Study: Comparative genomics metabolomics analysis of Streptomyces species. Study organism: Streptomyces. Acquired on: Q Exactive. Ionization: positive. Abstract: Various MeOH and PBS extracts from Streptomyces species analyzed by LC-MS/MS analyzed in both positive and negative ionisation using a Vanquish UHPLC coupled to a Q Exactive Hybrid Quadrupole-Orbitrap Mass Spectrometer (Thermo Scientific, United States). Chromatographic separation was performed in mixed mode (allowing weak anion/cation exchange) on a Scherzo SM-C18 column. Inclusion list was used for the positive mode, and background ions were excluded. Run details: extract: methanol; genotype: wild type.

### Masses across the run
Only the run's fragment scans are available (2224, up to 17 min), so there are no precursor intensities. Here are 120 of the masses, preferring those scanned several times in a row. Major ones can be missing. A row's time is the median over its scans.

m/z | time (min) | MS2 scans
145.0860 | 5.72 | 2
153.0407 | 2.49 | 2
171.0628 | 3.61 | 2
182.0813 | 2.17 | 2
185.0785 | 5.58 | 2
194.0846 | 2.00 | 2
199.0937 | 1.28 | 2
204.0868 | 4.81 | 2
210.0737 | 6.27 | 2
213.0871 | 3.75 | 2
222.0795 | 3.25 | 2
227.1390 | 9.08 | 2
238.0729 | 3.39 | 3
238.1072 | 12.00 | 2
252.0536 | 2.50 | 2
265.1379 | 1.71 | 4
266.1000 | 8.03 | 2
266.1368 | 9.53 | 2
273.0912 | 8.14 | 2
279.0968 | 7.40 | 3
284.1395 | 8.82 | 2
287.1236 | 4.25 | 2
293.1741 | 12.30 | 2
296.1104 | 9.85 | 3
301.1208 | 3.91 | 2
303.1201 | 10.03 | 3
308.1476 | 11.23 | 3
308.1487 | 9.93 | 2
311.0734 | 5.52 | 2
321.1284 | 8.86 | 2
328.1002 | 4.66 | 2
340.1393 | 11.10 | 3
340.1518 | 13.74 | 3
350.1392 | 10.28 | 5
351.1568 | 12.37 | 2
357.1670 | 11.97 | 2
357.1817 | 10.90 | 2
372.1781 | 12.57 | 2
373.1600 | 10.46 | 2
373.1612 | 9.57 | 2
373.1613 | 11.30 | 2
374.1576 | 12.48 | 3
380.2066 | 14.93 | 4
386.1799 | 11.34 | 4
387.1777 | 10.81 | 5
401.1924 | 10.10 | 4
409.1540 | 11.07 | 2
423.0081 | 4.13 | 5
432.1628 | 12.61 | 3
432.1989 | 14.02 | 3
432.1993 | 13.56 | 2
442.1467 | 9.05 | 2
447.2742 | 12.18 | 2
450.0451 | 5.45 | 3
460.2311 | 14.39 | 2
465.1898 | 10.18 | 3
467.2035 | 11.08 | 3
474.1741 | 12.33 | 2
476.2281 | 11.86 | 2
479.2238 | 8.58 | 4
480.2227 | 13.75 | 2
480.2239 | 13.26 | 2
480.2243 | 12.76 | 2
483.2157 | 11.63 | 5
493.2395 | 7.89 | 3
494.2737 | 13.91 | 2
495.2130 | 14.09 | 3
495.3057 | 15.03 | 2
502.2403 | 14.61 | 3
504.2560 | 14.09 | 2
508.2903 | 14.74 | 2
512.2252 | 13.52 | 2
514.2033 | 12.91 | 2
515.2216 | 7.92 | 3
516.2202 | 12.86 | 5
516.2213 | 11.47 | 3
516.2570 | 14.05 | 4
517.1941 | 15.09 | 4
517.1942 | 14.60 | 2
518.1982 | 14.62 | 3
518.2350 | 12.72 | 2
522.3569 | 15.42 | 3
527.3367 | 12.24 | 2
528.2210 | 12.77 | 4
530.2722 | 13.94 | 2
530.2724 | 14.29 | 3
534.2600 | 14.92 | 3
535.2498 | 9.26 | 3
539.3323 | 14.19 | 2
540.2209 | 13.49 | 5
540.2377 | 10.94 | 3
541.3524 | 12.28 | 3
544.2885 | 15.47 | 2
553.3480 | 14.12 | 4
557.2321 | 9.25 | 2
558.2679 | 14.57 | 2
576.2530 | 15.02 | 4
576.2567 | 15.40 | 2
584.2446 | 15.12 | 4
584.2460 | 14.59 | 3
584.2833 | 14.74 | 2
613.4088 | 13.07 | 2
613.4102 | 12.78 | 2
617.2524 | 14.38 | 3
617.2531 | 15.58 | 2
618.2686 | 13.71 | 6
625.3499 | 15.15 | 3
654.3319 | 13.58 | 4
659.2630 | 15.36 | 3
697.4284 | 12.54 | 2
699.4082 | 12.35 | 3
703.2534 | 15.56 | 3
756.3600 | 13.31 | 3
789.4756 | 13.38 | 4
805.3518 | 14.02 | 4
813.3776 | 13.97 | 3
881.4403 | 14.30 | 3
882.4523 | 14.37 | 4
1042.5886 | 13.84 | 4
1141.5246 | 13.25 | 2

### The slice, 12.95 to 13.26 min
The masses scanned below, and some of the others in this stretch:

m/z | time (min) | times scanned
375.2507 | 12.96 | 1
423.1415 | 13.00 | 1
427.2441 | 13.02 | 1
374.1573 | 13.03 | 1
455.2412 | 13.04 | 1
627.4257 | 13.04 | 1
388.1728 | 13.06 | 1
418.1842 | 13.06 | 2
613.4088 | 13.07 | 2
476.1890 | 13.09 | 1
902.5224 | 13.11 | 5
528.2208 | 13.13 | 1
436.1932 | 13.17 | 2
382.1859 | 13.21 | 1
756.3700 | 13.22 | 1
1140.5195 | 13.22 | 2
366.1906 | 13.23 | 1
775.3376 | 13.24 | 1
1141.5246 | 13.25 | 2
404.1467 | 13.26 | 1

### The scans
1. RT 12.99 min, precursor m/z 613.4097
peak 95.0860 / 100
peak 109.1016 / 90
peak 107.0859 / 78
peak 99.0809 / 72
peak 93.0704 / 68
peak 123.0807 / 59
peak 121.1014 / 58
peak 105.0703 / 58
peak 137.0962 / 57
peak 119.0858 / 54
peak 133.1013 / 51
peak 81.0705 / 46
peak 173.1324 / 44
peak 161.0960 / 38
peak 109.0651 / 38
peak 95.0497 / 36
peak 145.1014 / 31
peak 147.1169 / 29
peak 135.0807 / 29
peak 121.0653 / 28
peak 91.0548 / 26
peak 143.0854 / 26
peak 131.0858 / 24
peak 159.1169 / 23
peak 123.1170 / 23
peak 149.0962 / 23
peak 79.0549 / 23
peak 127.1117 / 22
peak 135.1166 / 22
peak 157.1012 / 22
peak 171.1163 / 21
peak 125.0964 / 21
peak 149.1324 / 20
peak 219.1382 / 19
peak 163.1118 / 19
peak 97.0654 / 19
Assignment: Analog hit: carbenoxolone | CC1(C(=O)O)CCC2(C)CCC3(C)C(=CC(=O)C4C5(C)CCC(OC(=O)CCC(=O)O)C(C)(C)C5CCC43C)C2C1 | [M+H]+ | delta +42.0470 | +C3H6. Ion C37H57O7+, neutral C37H56O7. Treat the relationship as a lead only.
Assigned peaks:
- 79.0549 C6H7+
- 81.0705 C6H9+
- 91.0548 C7H7+
- 93.0704 C7H9+
- 95.0497 C6H7O+
- 95.0860 C7H11+
- 97.0654 C6H9O+
- 105.0703 C8H9+
- 107.0859 C8H11+
- 109.0651 C7H9O+
- 109.1016 C8H13+
- 119.0858 C9H11+
- 121.0653 C8H9O+
- 121.1014 C9H13+
- 123.0807 C8H11O+
- 123.1170 C9H15+
- 125.0964 C8H13O+
- 131.0858 C10H11+
- 133.1013 C10H13+
- 135.0807 C9H11O+
- 135.1166 C10H15+
- 137.0962 C9H13O+
- 143.0854 C11H11+
- 145.1014 C11H13+
- 147.1169 C11H15+
- 149.0962 C10H13O+
- 149.1324 C11H17+
- 157.1012 C12H13+
- 159.1169 C12H15+
- 161.0960 C11H13O+
- 163.1118 C11H15O+
- 171.1163 C13H15+
- 173.1324 C13H17+

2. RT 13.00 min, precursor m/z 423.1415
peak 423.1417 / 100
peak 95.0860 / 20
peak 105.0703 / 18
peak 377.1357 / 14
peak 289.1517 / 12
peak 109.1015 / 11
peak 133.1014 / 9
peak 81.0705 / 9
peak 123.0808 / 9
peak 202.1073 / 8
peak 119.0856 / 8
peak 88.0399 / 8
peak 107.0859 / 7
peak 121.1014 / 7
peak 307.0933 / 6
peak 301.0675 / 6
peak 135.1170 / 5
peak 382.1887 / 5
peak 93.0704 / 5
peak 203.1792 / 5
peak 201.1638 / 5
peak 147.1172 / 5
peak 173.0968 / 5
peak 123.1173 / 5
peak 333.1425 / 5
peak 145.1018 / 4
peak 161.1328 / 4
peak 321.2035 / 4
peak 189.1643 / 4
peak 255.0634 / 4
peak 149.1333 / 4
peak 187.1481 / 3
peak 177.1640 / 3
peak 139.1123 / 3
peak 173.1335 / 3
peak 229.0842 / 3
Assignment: Ion formula probably C22H24NaO7+. Estimated probability 0.84.
Assigned peaks:
- 81.0705 C6H9+
- 93.0704 C7H9+
- 95.0860 C7H11+
- 105.0703 C8H9+
- 107.0859 C8H11+
- 109.1015 C8H13+
- 119.0856 C9H11+
- 121.1014 C9H13+
- 123.0808 C8H11O+
- 123.1173 C9H15+
- 133.1014 C10H13+
- 135.1170 C10H15+
- 139.1123 C9H15O+
- 145.1018 C11H13+
- 147.1172 C11H15+
- 149.1333 C11H17+
- 161.1328 C12H17+
- 173.0968 C12H13O+
- 173.1335 C13H17+
- 187.1481 C14H19+
- 189.1643 C14H21+
- 201.1638 C15H21+
- 229.0842 C12H14NaO3+ loss of C10H10O4
- 255.0634 C13H12NaO4+ loss of C9H12O3
- 377.1357 C21H22NaO5+ loss of CH2O2
- 423.1417 precursor

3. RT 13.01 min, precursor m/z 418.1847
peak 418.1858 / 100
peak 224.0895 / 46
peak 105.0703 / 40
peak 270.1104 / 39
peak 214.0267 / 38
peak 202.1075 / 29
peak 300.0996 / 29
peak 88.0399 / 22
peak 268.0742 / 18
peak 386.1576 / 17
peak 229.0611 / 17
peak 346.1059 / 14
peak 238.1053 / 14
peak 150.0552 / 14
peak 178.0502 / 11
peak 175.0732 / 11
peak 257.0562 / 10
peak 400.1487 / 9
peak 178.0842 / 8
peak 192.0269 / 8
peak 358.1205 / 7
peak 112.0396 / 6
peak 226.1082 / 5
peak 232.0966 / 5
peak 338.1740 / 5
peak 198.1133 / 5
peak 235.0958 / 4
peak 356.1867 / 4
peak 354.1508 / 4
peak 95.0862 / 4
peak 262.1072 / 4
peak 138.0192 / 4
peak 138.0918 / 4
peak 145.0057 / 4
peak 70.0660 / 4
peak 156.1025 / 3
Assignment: Ion formula probably C22H28NO7+. This ion alone may not settle the call. Estimated probability 0.53.
Assigned peaks:
- 95.0862 C7H11+
- 105.0703 C8H9+
- 150.0552 C8H8NO2+
- 156.1025 C8H14NO2+
- 178.0502 C9H8NO3+
- 198.1133 C10H16NO3+
- 202.1075 C9H16NO4+
- 226.1082 C11H16NO4+ loss of C11H12O3
- 232.0966 C13H14NO3+ loss of C9H14O4
- 262.1072 C14H16NO4+ loss of C8H12O3
- 268.0742 C16H12O4+•
- 270.1104 C13H18O6+•
- 300.0996 C17H16O5+•
- 338.1740 C18H26O6+•
- 346.1059 C18H18O7+•
- 356.1867 C21H26NO4+ loss of CH2O3
- 418.1858 precursor

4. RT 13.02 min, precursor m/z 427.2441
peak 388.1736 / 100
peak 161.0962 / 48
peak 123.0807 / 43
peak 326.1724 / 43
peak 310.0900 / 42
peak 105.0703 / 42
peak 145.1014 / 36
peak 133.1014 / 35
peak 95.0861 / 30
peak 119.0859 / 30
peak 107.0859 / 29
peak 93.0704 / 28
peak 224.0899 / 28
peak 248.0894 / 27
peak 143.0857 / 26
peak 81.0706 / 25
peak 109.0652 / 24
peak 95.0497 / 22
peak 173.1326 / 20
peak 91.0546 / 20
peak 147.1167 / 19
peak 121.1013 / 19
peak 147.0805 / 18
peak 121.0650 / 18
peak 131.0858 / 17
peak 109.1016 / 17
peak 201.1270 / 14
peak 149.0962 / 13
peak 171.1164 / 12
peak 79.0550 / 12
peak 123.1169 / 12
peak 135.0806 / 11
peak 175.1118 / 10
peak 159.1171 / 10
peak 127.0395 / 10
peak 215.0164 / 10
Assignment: By mass alone: 173.1326 C13H17+, 159.1171 C12H15+, 149.0962 C10H13O+, 147.1167 C11H15+, 145.1014 C11H13+, 143.0857 C11H11+, 135.0806 C9H11O+, 133.1014 C10H13+, 131.0858 C10H11+, 127.0395 C6H7O3+, 123.1169 C9H15+, 123.0807 C8H11O+, 121.1013 C9H13+, 121.0650 C8H9O+, 119.0859 C9H11+, 109.1016 C8H13+, 109.0652 C7H9O+, 107.0859 C8H11+, 105.0703 C8H9+, 95.0861 C7H11+, 95.0497 C6H7O+, 93.0704 C7H9+, 91.0546 C7H7+, 81.0706 C6H9+, 79.0550 C6H7+. Possible markers: 91.0546 (benzyl or tropylium).

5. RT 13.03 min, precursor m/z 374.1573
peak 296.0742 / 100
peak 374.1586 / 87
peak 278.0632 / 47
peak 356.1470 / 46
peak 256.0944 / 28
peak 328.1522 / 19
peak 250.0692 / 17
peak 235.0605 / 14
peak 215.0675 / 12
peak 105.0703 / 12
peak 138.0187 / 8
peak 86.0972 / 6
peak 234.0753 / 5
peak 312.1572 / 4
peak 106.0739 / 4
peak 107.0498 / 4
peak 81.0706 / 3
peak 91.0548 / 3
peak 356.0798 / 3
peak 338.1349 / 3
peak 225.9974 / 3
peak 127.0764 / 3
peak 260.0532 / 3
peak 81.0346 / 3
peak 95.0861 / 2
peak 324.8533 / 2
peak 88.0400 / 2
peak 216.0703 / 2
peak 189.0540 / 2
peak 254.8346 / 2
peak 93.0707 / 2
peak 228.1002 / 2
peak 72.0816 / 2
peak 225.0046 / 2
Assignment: Ion formula probably C18H25NNaO6+. Estimated probability 0.63.
Assigned peaks:
- 86.0972 C5H12N+
- 105.0703 C8H9+
- 138.0187 C6H4NO3+
- 215.0675 C11H12NaO3+ loss of C7H13NO3
- 235.0605 C12H11O5+ loss of C6H14NNaO
- 250.0692 C10H13NNaO5+ loss of C8H12O
- 256.0944 C13H15NNaO3+ loss of C5H10O3
- 278.0632 C11H13NNaO6+ loss of C7H12
- 328.1522 C17H23NNaO4+ loss of CH2O2
- 356.1470 C18H23NNaO5+ loss of H2O
- 374.1586 precursor

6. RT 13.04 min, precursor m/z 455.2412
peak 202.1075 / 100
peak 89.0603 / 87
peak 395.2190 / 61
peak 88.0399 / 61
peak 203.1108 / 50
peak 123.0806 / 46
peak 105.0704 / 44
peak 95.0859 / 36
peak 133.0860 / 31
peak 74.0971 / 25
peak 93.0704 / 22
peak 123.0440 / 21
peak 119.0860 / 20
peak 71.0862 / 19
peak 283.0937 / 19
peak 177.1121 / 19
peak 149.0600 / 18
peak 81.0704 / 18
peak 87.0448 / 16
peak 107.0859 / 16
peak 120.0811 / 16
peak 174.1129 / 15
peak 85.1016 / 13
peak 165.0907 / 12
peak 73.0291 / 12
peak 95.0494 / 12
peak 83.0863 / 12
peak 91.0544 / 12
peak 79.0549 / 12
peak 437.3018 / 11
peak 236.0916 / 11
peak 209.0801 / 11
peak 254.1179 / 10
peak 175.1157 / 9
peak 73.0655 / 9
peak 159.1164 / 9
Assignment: By mass alone: 174.1129 C8H16NO3+, 133.0860 C6H13O3+, 123.0806 C8H11O+, 123.0440 C7H7O2+, 120.0811 C8H10N+, 119.0860 C9H11+, 107.0859 C8H11+, 105.0704 C8H9+, 95.0859 C7H11+, 95.0494 C6H7O+, 93.0704 C7H9+, 91.0544 C7H7+, 89.0603 C4H9O2+, 88.0399 C3H6NO2+, 87.0448 C4H7O2+, 85.1016 C6H13+, 83.0863 C6H11+, 81.0704 C6H9+, 79.0549 C6H7+, 74.0971 C4H12N+, 73.0655 C4H9O+, 73.0291 C3H5O2+, 71.0862 C5H11+. Possible markers: 133.0860 (polyethylene glycol unit), 120.0811 (phenylalanine immonium), 89.0603 (polyethylene glycol unit).

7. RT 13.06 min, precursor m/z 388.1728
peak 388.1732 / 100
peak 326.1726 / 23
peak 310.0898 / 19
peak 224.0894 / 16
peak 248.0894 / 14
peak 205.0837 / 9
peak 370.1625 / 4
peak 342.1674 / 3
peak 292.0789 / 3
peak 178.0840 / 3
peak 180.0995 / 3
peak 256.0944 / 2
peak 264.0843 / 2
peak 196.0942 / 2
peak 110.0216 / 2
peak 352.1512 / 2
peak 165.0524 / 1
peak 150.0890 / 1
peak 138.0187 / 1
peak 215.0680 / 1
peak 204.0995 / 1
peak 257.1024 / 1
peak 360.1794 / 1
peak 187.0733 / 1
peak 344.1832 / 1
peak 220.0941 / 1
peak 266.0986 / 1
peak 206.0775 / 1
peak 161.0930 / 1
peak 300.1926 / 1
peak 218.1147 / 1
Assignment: Ion C19H27NNaO6+, likely [M+Na]+ of C19H27NO6; structure open. Estimated probability 0.94.
Assigned peaks:
- 110.0216 C3H5NNaO2+
- 138.0187 C6H4NO3+
- 150.0890 C7H13NNaO+
- 165.0524 C7H10NaO3+
- 178.0840 C8H13NNaO2+
- 180.0995 C8H15NNaO2+
- 187.0733 C10H12NaO2+
- 196.0942 C8H15NNaO3+ loss of C11H12O3
- 204.0995 C10H15NNaO2+ loss of C9H12O4
- 205.0837 C10H14NaO3+ loss of C9H13NO3
- 215.0680 C11H12NaO3+ loss of C8H15NO3
- 224.0894 C9H15NNaO4+ loss of C10H12O2
- 248.0894 C11H15NNaO4+ loss of C8H12O2
- 256.0944 C13H15NNaO3+ loss of C6H12O3
- 257.1024 C12H17O6+ loss of C7H10NNa
- 264.0843 C11H15NNaO5+ loss of C8H12O
- 292.0789 C12H15NNaO6+ loss of C7H12
- 326.1726 C18H25NNaO3+ loss of CH2O3
- 342.1674 C18H25NNaO4+ loss of CH2O2
- 360.1794 C18H27NNaO5+ loss of CO
- 370.1625 C19H25NNaO5+ loss of H2O
- 388.1732 precursor
Chance of each structure for C19H27NO6 [M+Na]+:
- 0.44 Harzianic acid, CCCC=CC=CC(O)=C1C(=O)C(CC(O)(C(=O)O)C(C)C)N(C)C1=O
- 0.03 CCCC=CC=CC(O)=C1C(=O)NC(CC(O)(C(=O)O)C(C)CC)C1=O (in silico)
- 0.53 something else

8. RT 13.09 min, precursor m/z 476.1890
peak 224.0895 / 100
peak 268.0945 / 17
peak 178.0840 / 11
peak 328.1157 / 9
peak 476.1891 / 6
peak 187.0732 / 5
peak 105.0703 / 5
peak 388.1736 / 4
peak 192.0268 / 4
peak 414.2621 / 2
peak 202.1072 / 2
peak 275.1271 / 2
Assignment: By mass alone: 105.0703 C8H9+. Tentative formulas, best first: C22H31NNaO9+ 0.21.

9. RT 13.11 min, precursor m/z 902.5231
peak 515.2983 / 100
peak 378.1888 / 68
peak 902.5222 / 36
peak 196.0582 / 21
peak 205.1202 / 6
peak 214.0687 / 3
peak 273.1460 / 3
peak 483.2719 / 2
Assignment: Ion C47H77NNaO14+, likely [M+Na]+ of C47H77NO14; structure open. Estimated probability 0.76.
Assigned peaks:
- 196.0582 C7H11NNaO4+
- 205.1202 C11H18NaO2+
- 378.1888 C18H29NNaO6+
- 515.2983 C28H44NaO7+
- 902.5222 precursor

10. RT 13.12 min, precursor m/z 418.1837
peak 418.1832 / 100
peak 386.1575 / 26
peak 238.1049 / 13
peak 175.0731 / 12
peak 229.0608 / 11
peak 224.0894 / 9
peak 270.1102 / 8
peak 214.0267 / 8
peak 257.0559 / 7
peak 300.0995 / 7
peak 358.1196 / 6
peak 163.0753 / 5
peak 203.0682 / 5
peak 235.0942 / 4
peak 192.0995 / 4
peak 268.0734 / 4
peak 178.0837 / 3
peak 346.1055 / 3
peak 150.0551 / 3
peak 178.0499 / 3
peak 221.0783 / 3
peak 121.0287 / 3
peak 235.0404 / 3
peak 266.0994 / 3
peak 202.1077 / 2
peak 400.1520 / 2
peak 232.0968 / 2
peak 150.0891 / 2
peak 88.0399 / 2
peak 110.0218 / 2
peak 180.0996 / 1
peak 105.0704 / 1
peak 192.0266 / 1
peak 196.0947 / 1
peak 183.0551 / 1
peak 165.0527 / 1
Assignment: Losses from the precursor: CH4O to 386.1575. By mass alone: 105.0704 C8H9+, 88.0399 C3H6NO2+.

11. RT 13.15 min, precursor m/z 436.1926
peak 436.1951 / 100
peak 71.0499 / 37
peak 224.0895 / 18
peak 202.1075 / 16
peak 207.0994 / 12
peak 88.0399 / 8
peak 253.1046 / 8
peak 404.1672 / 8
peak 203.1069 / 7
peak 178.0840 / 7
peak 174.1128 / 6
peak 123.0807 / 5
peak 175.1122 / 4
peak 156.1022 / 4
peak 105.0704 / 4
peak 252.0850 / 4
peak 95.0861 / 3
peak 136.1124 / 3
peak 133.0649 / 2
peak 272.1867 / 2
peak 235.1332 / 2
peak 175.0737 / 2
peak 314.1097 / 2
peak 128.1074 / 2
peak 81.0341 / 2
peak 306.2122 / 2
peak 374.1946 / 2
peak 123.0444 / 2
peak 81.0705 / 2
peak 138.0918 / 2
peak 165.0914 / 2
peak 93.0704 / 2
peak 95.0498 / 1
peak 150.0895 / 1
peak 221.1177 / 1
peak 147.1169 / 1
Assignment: Losses from the precursor: CH4O to 404.1672. By mass alone: 174.1128 C8H16NO3+, 156.1022 C8H14NO2+, 136.1124 C9H14N+, 128.1074 C7H14NO+, 123.0807 C8H11O+, 105.0704 C8H9+, 95.0861 C7H11+, 88.0399 C3H6NO2+, 81.0341 C5H5O+.

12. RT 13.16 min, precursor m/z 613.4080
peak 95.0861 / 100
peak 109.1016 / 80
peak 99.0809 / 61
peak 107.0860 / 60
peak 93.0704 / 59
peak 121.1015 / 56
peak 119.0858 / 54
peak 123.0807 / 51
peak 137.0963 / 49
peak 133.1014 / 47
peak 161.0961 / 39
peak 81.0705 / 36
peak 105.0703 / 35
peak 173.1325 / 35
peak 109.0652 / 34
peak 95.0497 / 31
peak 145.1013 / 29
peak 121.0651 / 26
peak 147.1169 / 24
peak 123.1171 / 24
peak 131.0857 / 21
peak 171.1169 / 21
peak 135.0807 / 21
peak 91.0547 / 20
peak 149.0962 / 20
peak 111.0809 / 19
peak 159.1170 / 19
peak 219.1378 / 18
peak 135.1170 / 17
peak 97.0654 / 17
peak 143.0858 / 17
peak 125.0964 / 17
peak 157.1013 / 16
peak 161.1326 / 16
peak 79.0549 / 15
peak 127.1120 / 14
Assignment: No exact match. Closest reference: carbenoxolone, CC1(C(=O)O)CCC2(C)CCC3(C)C(=CC(=O)C4C5(C)CCC(OC(=O)CCC(=O)O)C(C)(C)C5CCC43C)C2C1 ([M+H]+ 571.3629), shifted by +42.0470 (+C3H6). Formula C37H56O7, [M+H]+. The formula is firmer than the structure.
Assigned peaks:
- 79.0549 C6H7+
- 81.0705 C6H9+
- 91.0547 C7H7+
- 93.0704 C7H9+
- 95.0497 C6H7O+
- 95.0861 C7H11+
- 97.0654 C6H9O+
- 105.0703 C8H9+
- 107.0860 C8H11+
- 109.0652 C7H9O+
- 109.1016 C8H13+
- 119.0858 C9H11+
- 121.0651 C8H9O+
- 121.1015 C9H13+
- 123.0807 C8H11O+
- 123.1171 C9H15+
- 125.0964 C8H13O+
- 131.0857 C10H11+
- 133.1014 C10H13+
- 135.0807 C9H11O+
- 135.1170 C10H15+
- 137.0963 C9H13O+
- 143.0858 C11H11+
- 145.1013 C11H13+
- 147.1169 C11H15+
- 149.0962 C10H13O+
- 157.1013 C12H13+
- 159.1170 C12H15+
- 161.0961 C11H13O+
- 161.1326 C12H17+
- 171.1169 C13H15+
- 173.1325 C13H17+

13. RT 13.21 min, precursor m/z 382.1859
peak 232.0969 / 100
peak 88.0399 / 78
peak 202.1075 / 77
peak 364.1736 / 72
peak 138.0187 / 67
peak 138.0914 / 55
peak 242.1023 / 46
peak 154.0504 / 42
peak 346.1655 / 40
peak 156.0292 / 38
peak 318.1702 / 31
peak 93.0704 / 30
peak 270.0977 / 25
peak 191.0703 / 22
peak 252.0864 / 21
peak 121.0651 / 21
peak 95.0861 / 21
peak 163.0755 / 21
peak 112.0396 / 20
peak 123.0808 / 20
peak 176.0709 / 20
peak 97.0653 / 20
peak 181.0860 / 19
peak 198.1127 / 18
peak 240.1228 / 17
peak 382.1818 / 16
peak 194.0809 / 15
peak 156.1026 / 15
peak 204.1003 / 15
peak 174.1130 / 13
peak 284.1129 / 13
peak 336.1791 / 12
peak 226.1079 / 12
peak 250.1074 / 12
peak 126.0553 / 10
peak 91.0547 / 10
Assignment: Ion C19H28NO7+, likely [M+H]+ of C19H27NO7; structure open. Estimated probability 0.97.
Assigned peaks:
- 88.0399 C3H6NO2+
- 91.0547 C7H7+
- 93.0704 C7H9+
- 95.0861 C7H11+
- 97.0653 C6H9O+
- 112.0396 C5H6NO2+
- 121.0651 C8H9O+
- 123.0808 C8H11O+
- 126.0553 C6H8NO2+
- 138.0187 C6H4NO3+
- 138.0914 C8H12NO+
- 154.0504 C7H8NO3+
- 156.0292 C6H6NO4+
- 156.1026 C8H14NO2+
- 163.0755 C10H11O2+
- 174.1130 C8H16NO3+
- 176.0709 C10H10NO2+
- 181.0860 C10H13O3+
- 191.0703 C11H11O3+ loss of C8H17NO4
- 194.0809 C10H12NO3+ loss of C9H16O4
- 198.1127 C10H16NO3+ loss of C9H12O4
- 202.1075 C9H16NO4+ loss of C10H12O3
- 226.1079 C11H16NO4+ loss of C8H12O3
- 232.0969 C13H14NO3+ loss of C6H14O4
- 240.1228 C12H18NO4+ loss of C7H10O3
- 242.1023 C11H16NO5+ loss of C8H12O2
- 250.1074 C13H16NO4+ loss of C6H12O3
- 252.0864 C12H14NO5+ loss of C7H14O2
- 270.0977 C12H16NO6+ loss of C7H12O
- 284.1129 C13H18NO6+ loss of C6H10O
- 318.1702 C18H24NO4+ loss of CH2O2 + H2O
- 346.1655 C19H24NO5+ loss of 2 H2O

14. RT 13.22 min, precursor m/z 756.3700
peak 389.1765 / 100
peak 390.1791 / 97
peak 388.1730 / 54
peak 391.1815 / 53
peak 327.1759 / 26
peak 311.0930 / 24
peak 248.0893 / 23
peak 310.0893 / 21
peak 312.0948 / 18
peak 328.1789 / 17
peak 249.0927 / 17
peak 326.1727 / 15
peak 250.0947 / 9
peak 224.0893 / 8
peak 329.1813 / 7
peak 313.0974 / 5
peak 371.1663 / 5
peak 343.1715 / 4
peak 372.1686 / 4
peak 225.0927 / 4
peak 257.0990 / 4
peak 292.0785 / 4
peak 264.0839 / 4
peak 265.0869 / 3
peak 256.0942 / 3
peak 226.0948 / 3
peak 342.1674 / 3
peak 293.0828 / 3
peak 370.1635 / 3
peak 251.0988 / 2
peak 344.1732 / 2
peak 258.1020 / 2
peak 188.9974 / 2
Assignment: Tentative formulas, best first: C39H54N3O12+ 0.09.

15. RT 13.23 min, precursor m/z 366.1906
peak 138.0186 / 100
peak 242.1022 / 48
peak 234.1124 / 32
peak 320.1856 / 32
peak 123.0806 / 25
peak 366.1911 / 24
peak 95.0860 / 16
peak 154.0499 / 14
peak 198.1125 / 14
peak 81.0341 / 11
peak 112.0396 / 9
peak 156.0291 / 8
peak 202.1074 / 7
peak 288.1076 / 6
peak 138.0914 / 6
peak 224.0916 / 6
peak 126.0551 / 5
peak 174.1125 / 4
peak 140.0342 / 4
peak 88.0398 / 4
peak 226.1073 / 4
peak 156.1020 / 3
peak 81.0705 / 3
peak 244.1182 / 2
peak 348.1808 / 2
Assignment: Ion C19H28NO6+, likely [M+H]+ of C19H27NO6; structure open. Estimated probability 0.97.
Assigned peaks:
- 81.0341 C5H5O+
- 95.0860 C7H11+
- 112.0396 C5H6NO2+
- 123.0806 C8H11O+
- 126.0551 C6H8NO2+
- 138.0186 C6H4NO3+
- 138.0914 C8H12NO+
- 154.0499 C7H8NO3+
- 156.0291 C6H6NO4+
- 174.1125 C8H16NO3+ loss of C11H12O3
- 198.1125 C10H16NO3+ loss of C9H12O3
- 202.1074 C9H16NO4+ loss of C10H12O2
- 224.0916 C11H14NO4+ loss of C8H14O2
- 234.1124 C13H16NO3+ loss of C6H12O3
- 242.1022 C11H16NO5+ loss of C8H12O
- 320.1856 C18H26NO4+ loss of CH2O2
- 366.1911 precursor
Chance of each structure for C19H27NO6 [M+H]+:
- 0.45 Harzianic acid, CCCC=CC=CC(O)=C1C(=O)C(CC(O)(C(=O)O)C(C)C)N(C)C1=O
- 0.55 something else

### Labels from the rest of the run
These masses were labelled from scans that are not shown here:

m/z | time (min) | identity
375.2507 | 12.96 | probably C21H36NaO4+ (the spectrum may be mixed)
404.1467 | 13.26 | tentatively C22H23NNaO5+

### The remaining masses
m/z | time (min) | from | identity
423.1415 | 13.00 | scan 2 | tentatively C22H24NaO7+
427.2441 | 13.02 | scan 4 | unknown
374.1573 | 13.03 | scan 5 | tentatively C18H25NNaO6+
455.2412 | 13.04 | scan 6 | unknown
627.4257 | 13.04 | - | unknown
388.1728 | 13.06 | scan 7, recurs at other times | probably C19H27NO6 [M+Na]+ (perhaps background, or a peak's tail)
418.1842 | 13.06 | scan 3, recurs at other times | tentatively C22H28NO7+ (perhaps background, or a peak's tail)
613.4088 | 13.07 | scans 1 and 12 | probably C37H56O7 [M+H]+
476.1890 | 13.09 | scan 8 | unknown
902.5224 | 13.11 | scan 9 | probably C47H77NO14 [M+Na]+
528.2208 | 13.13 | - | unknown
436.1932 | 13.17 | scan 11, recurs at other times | unknown (perhaps background, or a peak's tail)
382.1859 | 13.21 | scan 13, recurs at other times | probably C19H27NO7 [M+H]+ (perhaps background, or a peak's tail)
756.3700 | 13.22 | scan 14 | unknown
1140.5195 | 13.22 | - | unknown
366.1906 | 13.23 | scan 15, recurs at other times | probably C19H27NO6 [M+H]+ (perhaps background, or a peak's tail)
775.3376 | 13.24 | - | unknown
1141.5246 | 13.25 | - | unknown